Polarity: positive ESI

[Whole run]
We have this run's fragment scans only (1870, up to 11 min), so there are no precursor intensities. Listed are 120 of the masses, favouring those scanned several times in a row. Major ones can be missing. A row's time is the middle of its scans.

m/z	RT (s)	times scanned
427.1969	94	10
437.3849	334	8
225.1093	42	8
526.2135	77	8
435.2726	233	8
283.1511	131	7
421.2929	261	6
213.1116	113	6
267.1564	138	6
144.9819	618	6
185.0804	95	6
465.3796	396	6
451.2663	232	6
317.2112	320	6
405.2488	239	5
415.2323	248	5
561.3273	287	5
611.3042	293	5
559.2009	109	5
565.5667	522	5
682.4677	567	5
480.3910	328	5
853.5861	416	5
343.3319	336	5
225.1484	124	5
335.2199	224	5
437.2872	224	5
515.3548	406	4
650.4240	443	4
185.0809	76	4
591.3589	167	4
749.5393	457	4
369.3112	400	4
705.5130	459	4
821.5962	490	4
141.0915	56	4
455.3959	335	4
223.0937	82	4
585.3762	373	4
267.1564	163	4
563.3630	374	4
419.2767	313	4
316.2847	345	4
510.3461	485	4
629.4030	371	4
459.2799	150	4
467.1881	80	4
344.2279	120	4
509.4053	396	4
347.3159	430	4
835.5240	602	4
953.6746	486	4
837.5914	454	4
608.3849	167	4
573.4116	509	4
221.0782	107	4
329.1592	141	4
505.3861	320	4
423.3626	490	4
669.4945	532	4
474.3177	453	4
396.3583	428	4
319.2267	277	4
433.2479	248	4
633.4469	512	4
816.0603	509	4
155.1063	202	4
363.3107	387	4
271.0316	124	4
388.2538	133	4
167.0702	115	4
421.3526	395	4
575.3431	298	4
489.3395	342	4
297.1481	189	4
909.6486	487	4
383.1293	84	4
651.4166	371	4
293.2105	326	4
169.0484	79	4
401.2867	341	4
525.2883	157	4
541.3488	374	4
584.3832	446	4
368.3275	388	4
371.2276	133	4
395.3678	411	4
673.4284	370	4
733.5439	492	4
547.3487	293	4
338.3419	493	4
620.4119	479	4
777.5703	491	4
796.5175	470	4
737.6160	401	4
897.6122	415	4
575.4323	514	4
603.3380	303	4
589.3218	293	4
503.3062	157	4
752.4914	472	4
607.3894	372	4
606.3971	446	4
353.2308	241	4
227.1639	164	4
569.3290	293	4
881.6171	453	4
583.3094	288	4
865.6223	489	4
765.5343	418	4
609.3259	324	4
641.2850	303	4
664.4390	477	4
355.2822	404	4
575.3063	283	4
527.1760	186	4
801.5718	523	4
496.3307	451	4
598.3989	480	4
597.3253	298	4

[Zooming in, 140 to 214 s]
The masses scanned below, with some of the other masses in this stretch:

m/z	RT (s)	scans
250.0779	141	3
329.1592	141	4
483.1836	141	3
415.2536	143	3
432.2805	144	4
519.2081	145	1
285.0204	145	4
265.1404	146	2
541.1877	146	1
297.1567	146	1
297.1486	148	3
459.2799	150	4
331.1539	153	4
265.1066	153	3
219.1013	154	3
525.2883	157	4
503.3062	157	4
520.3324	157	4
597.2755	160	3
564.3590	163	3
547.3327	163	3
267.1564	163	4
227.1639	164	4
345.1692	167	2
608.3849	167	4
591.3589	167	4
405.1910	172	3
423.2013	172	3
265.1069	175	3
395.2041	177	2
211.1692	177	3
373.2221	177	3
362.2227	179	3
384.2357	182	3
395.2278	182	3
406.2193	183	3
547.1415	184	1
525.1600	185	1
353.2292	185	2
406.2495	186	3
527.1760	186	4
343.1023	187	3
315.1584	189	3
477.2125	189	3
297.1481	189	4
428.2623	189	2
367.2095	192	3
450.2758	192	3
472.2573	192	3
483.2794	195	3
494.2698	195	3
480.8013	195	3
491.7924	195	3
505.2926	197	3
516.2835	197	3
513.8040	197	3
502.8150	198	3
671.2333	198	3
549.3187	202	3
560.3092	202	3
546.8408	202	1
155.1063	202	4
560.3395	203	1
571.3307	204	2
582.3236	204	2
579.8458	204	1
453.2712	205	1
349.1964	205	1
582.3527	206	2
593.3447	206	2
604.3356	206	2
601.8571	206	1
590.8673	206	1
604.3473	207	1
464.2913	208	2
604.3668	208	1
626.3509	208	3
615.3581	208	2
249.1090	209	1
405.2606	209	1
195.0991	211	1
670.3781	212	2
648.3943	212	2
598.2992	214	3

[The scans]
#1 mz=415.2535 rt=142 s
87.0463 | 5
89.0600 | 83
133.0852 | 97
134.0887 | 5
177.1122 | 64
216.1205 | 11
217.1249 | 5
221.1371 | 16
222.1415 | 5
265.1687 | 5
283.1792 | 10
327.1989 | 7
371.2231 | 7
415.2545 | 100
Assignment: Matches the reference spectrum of Nonaethylene glycol. Formula C18H38O10, ion [M+H]+, structure C(COCCOCCOCCOCCOCCOCCOCCO)OCCO. Regioisomers cannot be ruled out by MS2.
Peaks: 415.2545 C18H39O10+ (precursor) | 221.1371 C10H21O5+ from *CCOCCOCCOCCOCCO | 177.1122 C8H17O4+ from *CCOCCOCCOCCO | 133.0852 C6H13O3+ from *CCOCCOCCO | 89.0600 C4H9O2+ from *CCOCCO

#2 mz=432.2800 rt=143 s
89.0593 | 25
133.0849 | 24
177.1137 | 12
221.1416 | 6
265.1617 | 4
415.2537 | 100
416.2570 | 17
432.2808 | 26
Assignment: Appears at about the same time as scan 1, and the two masses fit one molecule, C18H38O10, as [M+H]+ there and [M+NH4]+ here. [M+NH4]+ of C18H38O10, probably Nonaethylene glycol, OCCOCCOCCOCCOCCOCCOCCOCCOCCO. (p = 0.87).
Peaks: 432.2808 C18H42NO10+ (precursor) | 415.2537 C18H39O10+ | 177.1137 C11H15NO+• | 133.0849 C6H13O3+ from *CCOCCOCCO | 89.0593 C4H9O2+ from *CCOCCO
Structure candidates for C18H38O10 [M+NH4]+, most likely first: Nonaethylene glycol, OCCOCCOCCOCCOCCOCCOCCOCCOCCO (87%) | other (13%)

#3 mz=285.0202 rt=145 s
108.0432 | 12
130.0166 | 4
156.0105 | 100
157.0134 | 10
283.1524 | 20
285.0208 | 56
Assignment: [M+H]+ of C10H9ClN4O2S, probably Sulfachloropyridazine, Nc1ccc(S(=O)(=O)Nc2ccc(Cl)nn2)cc1. (p = 0.89).
Peaks: 285.0208 C10H10ClN4O2S+ (precursor) | 156.0105 C6H6NO2S+ from *S(=O)(=O)c1ccc(N)cc1 | 130.0166 C4H5ClN3+ from *Nc1ccc(Cl)nn1
Structure candidates for C10H9ClN4O2S [M+H]+, most likely first: Sulfachloropyridazine, Nc1ccc(S(=O)(=O)Nc2ccc(Cl)nn2)cc1 (89%) | Sulfaclozine, Nc1ccc(S(=O)(=O)Nc2cncc(Cl)n2)cc1 (4%) | other (7%)

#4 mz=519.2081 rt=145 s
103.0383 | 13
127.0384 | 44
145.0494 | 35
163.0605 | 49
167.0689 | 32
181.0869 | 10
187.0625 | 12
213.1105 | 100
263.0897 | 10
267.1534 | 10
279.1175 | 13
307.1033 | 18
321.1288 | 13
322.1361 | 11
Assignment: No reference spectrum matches. Candidate ion formulas, none certain: C24H31N4O9+ 0.10. By mass alone: 145.0494 C6H9O4+, 103.0383 C4H7O3+.

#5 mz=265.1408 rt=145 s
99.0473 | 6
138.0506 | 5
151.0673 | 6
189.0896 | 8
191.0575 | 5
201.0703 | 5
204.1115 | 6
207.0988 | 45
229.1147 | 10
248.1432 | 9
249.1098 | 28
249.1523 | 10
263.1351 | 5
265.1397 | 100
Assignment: Best ion formula, uncertain: C13H22NaO4+.

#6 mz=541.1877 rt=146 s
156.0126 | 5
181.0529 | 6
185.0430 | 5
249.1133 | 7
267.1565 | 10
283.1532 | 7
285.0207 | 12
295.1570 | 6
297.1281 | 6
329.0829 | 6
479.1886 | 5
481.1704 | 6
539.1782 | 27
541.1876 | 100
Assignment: Best ion formula, uncertain: C23H34NaO13+. A better scan would help confirm this.

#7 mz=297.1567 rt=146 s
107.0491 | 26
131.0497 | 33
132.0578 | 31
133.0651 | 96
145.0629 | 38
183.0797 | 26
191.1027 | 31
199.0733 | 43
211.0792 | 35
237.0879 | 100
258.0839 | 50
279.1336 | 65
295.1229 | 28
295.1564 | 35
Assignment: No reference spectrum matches. No confident formula. By mass alone: 107.0491 C7H7O+.

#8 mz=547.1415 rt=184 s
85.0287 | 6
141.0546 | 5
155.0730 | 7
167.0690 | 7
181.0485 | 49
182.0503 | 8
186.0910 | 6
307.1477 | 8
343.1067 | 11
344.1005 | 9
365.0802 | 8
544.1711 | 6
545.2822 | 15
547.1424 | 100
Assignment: Ion formula C24H28NaO13+; adduct and structure open. This ion alone may not settle the call.

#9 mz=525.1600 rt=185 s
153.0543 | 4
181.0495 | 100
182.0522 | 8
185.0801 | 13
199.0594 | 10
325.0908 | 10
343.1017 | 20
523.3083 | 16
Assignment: Likely formula C24H28O13 ([M+H]+, ion C24H29O13+). (p = 0.92).
Peaks: 343.1017 C15H19O9+ | 325.0908 C15H17O8+ | 199.0594 C9H11O5+ | 185.0801 C9H13O4+ | 181.0495 C9H9O4+ | 153.0543 C8H9O3+

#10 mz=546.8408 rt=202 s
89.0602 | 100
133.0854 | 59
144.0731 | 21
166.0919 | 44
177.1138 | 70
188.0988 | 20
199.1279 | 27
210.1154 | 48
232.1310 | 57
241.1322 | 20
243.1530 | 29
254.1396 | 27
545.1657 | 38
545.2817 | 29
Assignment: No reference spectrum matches. No confident formula. By mass alone: 89.0602 C4H9O2+. Often a marker: 89.0602 (polyethylene glycol unit); isomers are possible.

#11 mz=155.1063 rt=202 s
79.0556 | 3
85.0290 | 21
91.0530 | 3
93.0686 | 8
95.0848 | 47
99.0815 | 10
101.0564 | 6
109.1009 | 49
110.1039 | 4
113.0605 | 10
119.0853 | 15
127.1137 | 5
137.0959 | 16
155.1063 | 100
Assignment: Likely formula C9H14O2 ([M+H]+, ion C9H15O2+). A better scan would help confirm this. (p = 0.92).
Peaks: 155.1063 C9H15O2+ (precursor) | 137.0959 C9H13O+ | 119.0853 C9H11+ | 113.0605 C6H9O2+ | 109.1009 C8H13+ | 95.0848 C7H11+ | 85.0290 C4H5O2+
Structure candidates for C9H14O2 [M+H]+, most likely first: Octahydrocoumarin, trans-(-)-, O=C1CCC2CCCCC2O1 (30%) | 5-pent-1-enyloxolan-2-one, CCCC=CC1CCC(=O)O1 (16%) | 5-(3-methylbut-1-enyl)oxolan-2-one, CC(C)C=CC1CCC(=O)O1 (4%) | 5-(2,2-dimethylcyclopropyl)oxolan-2-one, CC1(C)CC1C1CCC(=O)O1 (3%) | other (47%)

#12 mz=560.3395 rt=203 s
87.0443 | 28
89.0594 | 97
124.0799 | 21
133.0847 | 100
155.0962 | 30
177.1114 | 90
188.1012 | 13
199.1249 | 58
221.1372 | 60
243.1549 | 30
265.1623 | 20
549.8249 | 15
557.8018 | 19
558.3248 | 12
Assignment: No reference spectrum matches. No confident formula. By mass alone: 89.0594 C4H9O2+, 87.0443 C4H7O2+. Often a marker: 89.0594 (polyethylene glycol unit); isomers are possible.

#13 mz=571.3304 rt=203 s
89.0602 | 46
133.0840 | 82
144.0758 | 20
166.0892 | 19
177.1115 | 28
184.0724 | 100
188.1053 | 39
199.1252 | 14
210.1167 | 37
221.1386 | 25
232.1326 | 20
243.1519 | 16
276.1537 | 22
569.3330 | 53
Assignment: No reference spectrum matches. No confident formula. By mass alone: 144.0758 C5H10N3O2+, 89.0602 C4H9O2+. Often a marker: 89.0602 (polyethylene glycol unit); isomers are possible.

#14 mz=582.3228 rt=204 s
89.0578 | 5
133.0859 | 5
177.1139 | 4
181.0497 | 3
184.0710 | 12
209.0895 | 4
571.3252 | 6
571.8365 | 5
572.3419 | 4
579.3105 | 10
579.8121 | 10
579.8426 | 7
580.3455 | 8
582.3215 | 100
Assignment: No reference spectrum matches. No confident formula. By mass alone: 133.0859 C6H13O3+. Often a marker: 133.0859 (polyethylene glycol unit); isomers are possible.

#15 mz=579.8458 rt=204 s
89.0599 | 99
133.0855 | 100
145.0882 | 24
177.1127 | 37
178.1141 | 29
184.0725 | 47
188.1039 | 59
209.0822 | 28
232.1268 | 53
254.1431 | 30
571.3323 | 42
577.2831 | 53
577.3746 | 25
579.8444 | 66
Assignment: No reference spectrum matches. No confident formula. By mass alone: 133.0855 C6H13O3+, 89.0599 C4H9O2+. Often a marker: 133.0855 (polyethylene glycol unit), 89.0599 (polyethylene glycol unit); isomers are possible.

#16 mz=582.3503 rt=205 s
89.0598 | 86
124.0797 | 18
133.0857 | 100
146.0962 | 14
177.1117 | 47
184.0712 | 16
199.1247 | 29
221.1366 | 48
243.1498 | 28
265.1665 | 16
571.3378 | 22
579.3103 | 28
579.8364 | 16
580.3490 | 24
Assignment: Best ion formula, uncertain: C27H52NO12+. A better scan would help confirm this.

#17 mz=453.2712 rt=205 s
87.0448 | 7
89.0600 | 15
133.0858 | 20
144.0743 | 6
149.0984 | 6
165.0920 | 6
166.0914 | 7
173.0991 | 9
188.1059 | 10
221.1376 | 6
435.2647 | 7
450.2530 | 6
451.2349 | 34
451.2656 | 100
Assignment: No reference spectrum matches. No confident formula. By mass alone: 133.0858 C6H13O3+, 89.0600 C4H9O2+. Often a marker: 133.0858 (polyethylene glycol unit), 89.0600 (polyethylene glycol unit); isomers are possible.

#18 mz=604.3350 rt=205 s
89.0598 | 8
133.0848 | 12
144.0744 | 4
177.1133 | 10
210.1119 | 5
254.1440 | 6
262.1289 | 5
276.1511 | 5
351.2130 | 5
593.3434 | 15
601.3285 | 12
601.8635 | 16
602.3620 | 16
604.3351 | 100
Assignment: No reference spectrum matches. No confident formula. By mass alone: 89.0598 C4H9O2+. Often a marker: 89.0598 (polyethylene glycol unit); isomers are possible.

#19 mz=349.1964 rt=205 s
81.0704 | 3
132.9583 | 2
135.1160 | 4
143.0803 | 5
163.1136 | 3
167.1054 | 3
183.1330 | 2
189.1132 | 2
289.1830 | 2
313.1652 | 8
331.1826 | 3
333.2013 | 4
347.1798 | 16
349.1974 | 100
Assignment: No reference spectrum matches. No confident formula. By mass alone: 135.1160 C10H15+, 81.0704 C6H9+.

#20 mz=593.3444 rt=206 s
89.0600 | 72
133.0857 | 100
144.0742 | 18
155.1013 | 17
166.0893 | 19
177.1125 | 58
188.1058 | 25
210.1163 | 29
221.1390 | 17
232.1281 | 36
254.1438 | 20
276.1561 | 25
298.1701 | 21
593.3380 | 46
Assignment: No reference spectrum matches. No confident formula. By mass alone: 133.0857 C6H13O3+, 89.0600 C4H9O2+. Often a marker: 133.0857 (polyethylene glycol unit), 89.0600 (polyethylene glycol unit); isomers are possible.

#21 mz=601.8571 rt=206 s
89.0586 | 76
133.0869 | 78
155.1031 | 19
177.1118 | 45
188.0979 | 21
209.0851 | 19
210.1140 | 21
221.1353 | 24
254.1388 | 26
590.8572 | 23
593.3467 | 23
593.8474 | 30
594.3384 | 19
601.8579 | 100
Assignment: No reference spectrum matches. No confident formula.

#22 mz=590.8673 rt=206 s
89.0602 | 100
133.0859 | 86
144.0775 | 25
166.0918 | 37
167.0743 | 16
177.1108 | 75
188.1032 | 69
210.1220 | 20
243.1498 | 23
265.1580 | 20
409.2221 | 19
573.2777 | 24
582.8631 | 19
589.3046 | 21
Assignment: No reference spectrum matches. No confident formula. By mass alone: 133.0859 C6H13O3+, 89.0602 C4H9O2+. Often a marker: 133.0859 (polyethylene glycol unit), 89.0602 (polyethylene glycol unit); isomers are possible.

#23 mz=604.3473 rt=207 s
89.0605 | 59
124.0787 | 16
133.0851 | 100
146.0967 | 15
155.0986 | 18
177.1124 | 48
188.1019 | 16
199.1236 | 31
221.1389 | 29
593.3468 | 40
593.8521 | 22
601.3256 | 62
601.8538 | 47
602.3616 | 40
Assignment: Best ion formula, uncertain: C33H50NO9+.

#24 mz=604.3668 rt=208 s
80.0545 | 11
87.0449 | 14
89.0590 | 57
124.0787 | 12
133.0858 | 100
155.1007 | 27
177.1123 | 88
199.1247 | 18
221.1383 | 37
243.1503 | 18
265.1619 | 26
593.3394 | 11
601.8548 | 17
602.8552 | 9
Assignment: Best ion formula, uncertain: C30H54NO11+. A better scan would help confirm this. (p = 0.88).
Peaks: 221.1383 C10H21O5+ | 177.1123 C8H17O4+ | 133.0858 C6H13O3+ | 89.0590 C4H9O2+

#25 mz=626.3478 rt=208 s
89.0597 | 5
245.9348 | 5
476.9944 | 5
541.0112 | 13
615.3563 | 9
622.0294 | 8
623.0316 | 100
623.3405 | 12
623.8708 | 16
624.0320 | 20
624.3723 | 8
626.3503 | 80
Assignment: Best ion formula, uncertain: C30H53NNaO11+. This ion alone may not settle the call. Much of the strong signal is not assigned to this ion.

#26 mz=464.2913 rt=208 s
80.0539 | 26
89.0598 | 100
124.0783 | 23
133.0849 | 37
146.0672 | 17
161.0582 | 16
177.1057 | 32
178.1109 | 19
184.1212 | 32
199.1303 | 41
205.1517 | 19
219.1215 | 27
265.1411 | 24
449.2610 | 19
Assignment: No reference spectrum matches. No confident formula. By mass alone: 89.0598 C4H9O2+. Often a marker: 89.0598 (polyethylene glycol unit); isomers are possible.

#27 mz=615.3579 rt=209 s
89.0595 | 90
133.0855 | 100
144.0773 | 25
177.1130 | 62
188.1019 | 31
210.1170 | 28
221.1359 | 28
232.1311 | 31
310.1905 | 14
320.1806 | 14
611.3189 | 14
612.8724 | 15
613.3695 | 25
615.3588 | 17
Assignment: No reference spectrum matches. No confident formula. By mass alone: 133.0855 C6H13O3+, 89.0595 C4H9O2+. Often a marker: 133.0855 (polyethylene glycol unit), 89.0595 (polyethylene glycol unit); isomers are possible.

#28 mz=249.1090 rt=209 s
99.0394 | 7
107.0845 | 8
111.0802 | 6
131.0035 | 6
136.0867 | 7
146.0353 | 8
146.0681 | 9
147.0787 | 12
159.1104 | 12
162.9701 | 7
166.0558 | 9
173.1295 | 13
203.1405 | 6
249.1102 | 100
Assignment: Best ion formula, uncertain: C12H18NaO4+. A better scan would help confirm this.

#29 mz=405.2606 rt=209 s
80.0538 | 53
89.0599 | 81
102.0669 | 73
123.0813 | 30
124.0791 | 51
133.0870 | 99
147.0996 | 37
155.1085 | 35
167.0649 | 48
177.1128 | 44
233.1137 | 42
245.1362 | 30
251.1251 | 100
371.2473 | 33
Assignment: Best ion formula, uncertain: C22H38NaO5+. A better scan would help confirm this.

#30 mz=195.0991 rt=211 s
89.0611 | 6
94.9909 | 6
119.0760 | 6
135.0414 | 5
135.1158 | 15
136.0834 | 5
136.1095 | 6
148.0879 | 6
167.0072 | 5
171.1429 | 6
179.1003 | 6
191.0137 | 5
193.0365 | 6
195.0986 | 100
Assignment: Best ion formula, uncertain: C9H16NaO3+. A better scan would help confirm this.

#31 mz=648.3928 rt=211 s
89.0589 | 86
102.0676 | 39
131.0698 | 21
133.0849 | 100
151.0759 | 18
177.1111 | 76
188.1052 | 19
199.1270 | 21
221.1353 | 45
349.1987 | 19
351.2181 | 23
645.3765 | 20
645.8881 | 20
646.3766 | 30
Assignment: Best ion formula, uncertain: C32H58NO12+. A better scan would help confirm this. (p = 0.74).
Peaks: 351.2181 C23H29NO2+• | 349.1987 C20H29O5+ | 177.1111 C8H17O4+ | 151.0759 C9H11O2+ | 133.0849 C6H13O3+ | 131.0698 C6H11O3+ | 89.0589 C4H9O2+

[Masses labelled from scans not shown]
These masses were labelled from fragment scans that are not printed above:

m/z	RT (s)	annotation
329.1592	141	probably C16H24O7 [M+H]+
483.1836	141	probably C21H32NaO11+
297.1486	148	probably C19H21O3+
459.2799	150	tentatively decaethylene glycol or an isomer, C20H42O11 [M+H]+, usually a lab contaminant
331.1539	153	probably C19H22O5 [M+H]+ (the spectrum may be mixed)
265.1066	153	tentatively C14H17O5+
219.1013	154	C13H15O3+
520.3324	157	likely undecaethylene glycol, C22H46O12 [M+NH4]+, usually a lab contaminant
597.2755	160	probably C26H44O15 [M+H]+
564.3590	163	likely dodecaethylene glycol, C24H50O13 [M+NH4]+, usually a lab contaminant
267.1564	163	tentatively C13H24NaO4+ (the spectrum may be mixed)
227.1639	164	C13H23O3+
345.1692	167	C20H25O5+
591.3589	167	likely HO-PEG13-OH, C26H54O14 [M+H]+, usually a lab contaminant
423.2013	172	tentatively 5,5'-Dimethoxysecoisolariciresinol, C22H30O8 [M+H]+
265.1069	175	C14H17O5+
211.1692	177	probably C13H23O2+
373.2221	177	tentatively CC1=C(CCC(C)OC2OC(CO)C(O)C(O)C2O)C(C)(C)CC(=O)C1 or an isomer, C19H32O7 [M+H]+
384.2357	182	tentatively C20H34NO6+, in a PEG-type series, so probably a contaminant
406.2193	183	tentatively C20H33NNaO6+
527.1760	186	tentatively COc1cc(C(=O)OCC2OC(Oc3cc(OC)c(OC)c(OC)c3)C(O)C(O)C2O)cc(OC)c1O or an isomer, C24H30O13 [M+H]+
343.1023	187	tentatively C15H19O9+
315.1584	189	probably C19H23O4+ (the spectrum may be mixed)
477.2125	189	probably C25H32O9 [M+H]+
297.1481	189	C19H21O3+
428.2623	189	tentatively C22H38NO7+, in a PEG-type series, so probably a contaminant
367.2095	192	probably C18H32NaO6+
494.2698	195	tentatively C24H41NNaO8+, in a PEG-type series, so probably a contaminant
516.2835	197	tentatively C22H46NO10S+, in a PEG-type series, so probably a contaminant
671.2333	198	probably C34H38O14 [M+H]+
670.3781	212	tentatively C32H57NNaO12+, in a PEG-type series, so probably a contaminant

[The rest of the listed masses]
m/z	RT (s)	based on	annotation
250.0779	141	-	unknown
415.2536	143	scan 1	putatively Nonaethylene glycol, C18H38O10 [M+H]+, usually a lab contaminant
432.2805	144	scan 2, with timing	probably [M+NH4]+ of the molecule that gives 415.2536 (putatively Nonaethylene glycol), usually a lab contaminant
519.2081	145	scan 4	unknown
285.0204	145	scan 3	likely Sulfachloropyridazine, C10H9ClN4O2S [M+H]+, often an added standard
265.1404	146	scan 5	tentatively C13H22NaO4+
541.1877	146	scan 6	tentatively C23H34NaO13+
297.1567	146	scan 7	unknown
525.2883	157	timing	probably [M+Na]+ of the molecule that gives 520.3324 (likely undecaethylene glycol), usually a lab contaminant
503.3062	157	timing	probably [M+H]+ of the molecule that gives 520.3324 (likely undecaethylene glycol), usually a lab contaminant
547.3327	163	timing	probably [M+H]+ of the molecule that gives 564.3590 (likely dodecaethylene glycol), usually a lab contaminant
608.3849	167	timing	probably [M+NH4]+ of the molecule that gives 591.3589 (likely HO-PEG13-OH), usually a lab contaminant
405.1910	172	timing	probably [M+H-H2O]+ of the molecule that gives 423.2013 (tentatively 5,5'-Dimethoxysecoisolariciresinol)
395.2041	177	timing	probably [M+Na]+ of the molecule that gives 373.2221 (C19H32O7)
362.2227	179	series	likely a PEG-type polymer or detergent, in a series with steps of C2H4O
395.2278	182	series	likely a PEG-type polymer or detergent, in a series with steps of C2H4O
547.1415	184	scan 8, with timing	probably [M+Na]+ of the molecule that gives 525.1600 (C24H28O13)
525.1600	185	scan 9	probably C24H28O13 [M+H]+
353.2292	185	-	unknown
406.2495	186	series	likely a PEG-type polymer or detergent, in a series with steps of C2H4O
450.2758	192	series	likely a PEG-type polymer or detergent, in a series with steps of C2H4O
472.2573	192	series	likely a PEG-type polymer or detergent, in a series with steps of C2H4O
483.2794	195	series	likely a PEG-type polymer or detergent, in a series with steps of C2H4O
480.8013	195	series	likely a PEG-type polymer or detergent, in a series with steps of C2H4O
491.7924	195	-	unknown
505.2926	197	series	likely a PEG-type polymer or detergent, in a series with steps of C2H4O
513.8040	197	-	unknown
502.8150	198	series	likely a PEG-type polymer or detergent, in a series with steps of C2H4O
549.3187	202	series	likely a PEG-type polymer or detergent, in a series with steps of C2H4O
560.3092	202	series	likely a PEG-type polymer or detergent, in a series with steps of C2H4O
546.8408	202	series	likely a PEG-type polymer or detergent, in a series with steps of C2H4O
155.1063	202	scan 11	probably C9H14O2 [M+H]+
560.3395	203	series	likely a PEG-type polymer or detergent, in a series with steps of C2H4O
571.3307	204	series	likely a PEG-type polymer or detergent, in a series with steps of C2H4O
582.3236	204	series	likely a PEG-type polymer or detergent, in a series with steps of C2H4O
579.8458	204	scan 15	unknown
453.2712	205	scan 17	unknown
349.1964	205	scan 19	unknown
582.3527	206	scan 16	tentatively C27H52NO12+, in a PEG-type series, so probably a contaminant
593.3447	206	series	likely a PEG-type polymer or detergent, in a series with steps of C2H4O
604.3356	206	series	likely a PEG-type polymer or detergent, in a series with steps of C2H4O
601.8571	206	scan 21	unknown
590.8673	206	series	likely a PEG-type polymer or detergent, in a series with steps of C2H4O
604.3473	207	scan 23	tentatively C33H50NO9+
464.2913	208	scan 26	unknown
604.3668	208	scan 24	tentatively C30H54NO11+, in a PEG-type series, so probably a contaminant
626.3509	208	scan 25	tentatively C30H53NNaO11+ (the spectrum may be mixed), in a PEG-type series, so probably a contaminant
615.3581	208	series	likely a PEG-type polymer or detergent, in a series with steps of C2H4O
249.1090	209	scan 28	tentatively C12H18NaO4+
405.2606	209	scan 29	tentatively C22H38NaO5+
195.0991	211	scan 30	tentatively C9H16NaO3+
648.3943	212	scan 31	tentatively C32H58NO12+, in a PEG-type series, so probably a contaminant
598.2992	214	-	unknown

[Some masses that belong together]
- At 143 s, 2 masses probably come from one molecule, putatively Nonaethylene glycol (C18H38O10), usually a lab contaminant: 415.2536 [M+H]+ and 432.2805 [M+NH4]+.
- At 157 s, 3 masses probably come from one molecule, likely undecaethylene glycol (C22H46O12), usually a lab contaminant: 520.3324 [M+NH4]+, 503.3062 [M+H]+ and 525.2883 [M+Na]+.
- At 163 s, 2 masses probably come from one molecule, likely dodecaethylene glycol (C24H50O13), usually a lab contaminant: 564.3590 [M+NH4]+ and 547.3327 [M+H]+.
- At 167 s, 2 masses probably come from one molecule, likely HO-PEG13-OH (C26H54O14), usually a lab contaminant: 591.3589 [M+H]+ and 608.3849 [M+NH4]+.
- At 172 s, 2 masses probably come from one molecule, tentatively 5,5'-Dimethoxysecoisolariciresinol (C22H30O8): 423.2013 [M+H]+ and 405.1910 [M+H-H2O]+.
- At 177 s, 2 masses probably come from one molecule, tentatively CC1=C(CCC(C)OC2OC(CO)C(O)C(O)C2O)C(C)(C)CC(=O)C1 or an isomer (C19H32O7): 373.2221 [M+H]+ and 395.2041 [M+Na]+.
- At 185 s, 2 masses probably come from one molecule, C24H28O13: 525.1600 [M+H]+ and 547.1415 [M+Na]+.